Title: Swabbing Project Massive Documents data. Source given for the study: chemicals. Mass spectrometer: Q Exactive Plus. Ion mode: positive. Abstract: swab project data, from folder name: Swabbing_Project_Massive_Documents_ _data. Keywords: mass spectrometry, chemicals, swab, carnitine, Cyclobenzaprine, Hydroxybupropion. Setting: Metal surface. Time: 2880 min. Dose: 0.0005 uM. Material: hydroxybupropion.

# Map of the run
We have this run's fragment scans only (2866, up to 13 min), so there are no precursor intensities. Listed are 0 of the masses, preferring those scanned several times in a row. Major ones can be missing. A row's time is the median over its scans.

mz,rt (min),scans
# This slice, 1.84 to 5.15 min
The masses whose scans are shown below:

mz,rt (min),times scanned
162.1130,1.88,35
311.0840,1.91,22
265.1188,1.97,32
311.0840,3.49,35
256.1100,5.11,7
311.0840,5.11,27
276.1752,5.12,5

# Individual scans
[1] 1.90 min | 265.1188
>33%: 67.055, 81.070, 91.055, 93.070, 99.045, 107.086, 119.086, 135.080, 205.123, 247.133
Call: Likely Phenylacetylglutamine, NC(=O)CCC(NC(=O)Cc1ccccc1)C(=O)O (C13H16N2O4, [M+H]+). Estimated probability 0.72. Class: Carboxylic acids and derivatives. This scan alone may not settle the call.
Fragment ions:
  67.055 = C5H7+
  81.070 = C6H9+
  91.055 = C7H7+ benzyl/tropylium
  93.070 = C7H9+ (piece *Cc1ccccc1)
  99.045 = C5H7O2+
  107.086 = C8H11+
  119.086 = C9H11+
  135.080 = C9H11O+
Candidates for C13H16N2O4 [M+H]+, with the chance of each:
  Phenylacetylglutamine, NC(=O)CCC(NC(=O)Cc1ccccc1)C(=O)O, p=72%
  something else, p=28%

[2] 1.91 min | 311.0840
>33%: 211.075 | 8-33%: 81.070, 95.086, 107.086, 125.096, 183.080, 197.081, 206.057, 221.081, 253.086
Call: Reads as calcium adduct ion (CaC16H17NO3+). This scan alone may not settle the call. Estimated probability 0.72.

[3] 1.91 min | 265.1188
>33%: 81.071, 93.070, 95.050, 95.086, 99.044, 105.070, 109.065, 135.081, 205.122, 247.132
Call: Likely Phenylacetylglutamine, NC(=O)CCC(NC(=O)Cc1ccccc1)C(=O)O (C13H16N2O4, [M+H]+). This scan alone may not settle the call. Estimated probability 0.72.
Fragment ions:
  81.071 = C6H9+
  93.070 = C7H9+ (piece *Cc1ccccc1)
  95.050 = C6H7O+
  95.086 = C7H11+
  99.044 = C5H7O2+
  105.070 = C8H9+
  109.065 = C7H9O+
  135.081 = C9H11O+
Candidates for C13H16N2O4 [M+H]+, with the chance of each:
  Phenylacetylglutamine, NC(=O)CCC(NC(=O)Cc1ccccc1)C(=O)O, p=72%
  something else, p=28%

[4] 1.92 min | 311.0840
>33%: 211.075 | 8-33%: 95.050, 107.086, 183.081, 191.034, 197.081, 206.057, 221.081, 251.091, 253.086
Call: Reads as calcium adduct ion (CaC16H17NO3+). This scan alone may not settle the call. Estimated probability 0.72.

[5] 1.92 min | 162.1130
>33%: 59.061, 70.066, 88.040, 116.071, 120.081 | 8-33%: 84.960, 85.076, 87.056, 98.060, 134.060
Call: Ion formula C7H16NO3+; adduct and structure open.

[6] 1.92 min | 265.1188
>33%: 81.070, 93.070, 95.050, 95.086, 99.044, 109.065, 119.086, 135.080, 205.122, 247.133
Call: Ion formula C13H17N2O4+; adduct and structure open. This scan alone may not settle the call. Estimated probability 0.98.
Fragment ions:
  81.070 = C6H9+
  93.070 = C7H9+
  95.050 = C6H7O+
  95.086 = C7H11+
  99.044 = C5H7O2+
  109.065 = C7H9O+
  119.086 = C9H11+
  135.080 = C9H11O+

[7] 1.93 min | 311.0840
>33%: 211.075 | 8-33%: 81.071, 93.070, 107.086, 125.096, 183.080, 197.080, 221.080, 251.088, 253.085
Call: Reads as calcium adduct ion (CaC16H17NO3+). This scan alone may not settle the call. Estimated probability 0.72.

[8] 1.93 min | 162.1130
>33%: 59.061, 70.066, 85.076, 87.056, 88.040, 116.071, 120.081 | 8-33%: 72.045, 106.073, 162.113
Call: Ion formula C7H16NO3+; adduct and structure open.

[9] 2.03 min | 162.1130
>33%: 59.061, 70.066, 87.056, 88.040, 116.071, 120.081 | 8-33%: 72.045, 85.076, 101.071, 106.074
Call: Ion formula C7H16NO3+; adduct and structure open. Estimated probability 0.91.
Fragment ions:
  70.066 = C4H8N+ (loss of C3H8O3)
  72.045 = C3H6NO+ (loss of C4H10O2)
  88.040 = C3H6NO2+ (loss of C4H10O)
  116.071 = C5H10NO2+ (loss of C2H6O)

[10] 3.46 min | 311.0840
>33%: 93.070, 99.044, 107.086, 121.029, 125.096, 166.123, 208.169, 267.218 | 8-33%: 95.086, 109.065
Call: Small ions: 107.086 C8H11+, 95.086 C7H11+, 93.070 C7H9+.

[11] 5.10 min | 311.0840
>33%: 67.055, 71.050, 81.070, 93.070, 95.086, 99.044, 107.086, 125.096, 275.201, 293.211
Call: Best ion formula, uncertain: C12H15N4O4S+. This scan alone may not settle the call. Estimated probability 0.62.
Fragment ions:
  67.055 = C5H7+
  71.050 = C4H7O+
  81.070 = C6H9+
  93.070 = C7H9+
  95.086 = C7H11+
  99.044 = C5H7O2+
  107.086 = C8H11+
  125.096 = C8H13O+
Candidates for C12H14N4O4S [M+H]+, with the chance of each:
  Sulfadimethoxine, COc1cc(NS(=O)(=O)c2ccc(N)cc2)nc(OC)n1, p=24%
  Sulfadoxine, COc1ncnc(NS(=O)(=O)c2ccc(N)cc2)c1OC, p=5%
  something else, p=71%

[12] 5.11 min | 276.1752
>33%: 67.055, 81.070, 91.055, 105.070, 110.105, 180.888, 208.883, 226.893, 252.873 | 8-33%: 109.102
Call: Best ion formula, uncertain: C20H22N+. This scan alone may not settle the call.

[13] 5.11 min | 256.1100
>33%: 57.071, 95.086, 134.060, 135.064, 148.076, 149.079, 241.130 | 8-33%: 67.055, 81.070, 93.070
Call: Best ion formula, uncertain: C13H19ClNO2+. This scan alone may not settle the call. Estimated probability 0.78.
Fragment ions:
  57.071 = C4H9+
  67.055 = C5H7+
  81.070 = C6H9+
  93.070 = C7H9+
  95.086 = C7H11+
  134.060 = C8H8NO+
  148.076 = C9H10NO+

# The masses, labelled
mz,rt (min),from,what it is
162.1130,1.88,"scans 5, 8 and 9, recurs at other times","probably C7H16NO3+ (perhaps background, or a peak's tail)"
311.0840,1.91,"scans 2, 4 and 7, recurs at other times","probably a calcium adduct ion (perhaps background, or a peak's tail)"
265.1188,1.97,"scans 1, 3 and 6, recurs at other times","likely Phenylacetylglutamine, C13H16N2O4 [M+H]+ (perhaps background, or a peak's tail)"
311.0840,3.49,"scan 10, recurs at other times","unknown (perhaps background, or a peak's tail)"
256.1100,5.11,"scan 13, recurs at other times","tentatively C13H19ClNO2+ (perhaps background, or a peak's tail)"
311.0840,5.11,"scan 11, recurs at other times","tentatively C12H15N4O4S+ (perhaps background, or a peak's tail)"
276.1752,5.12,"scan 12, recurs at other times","tentatively C20H22N+ (perhaps background, or a peak's tail)"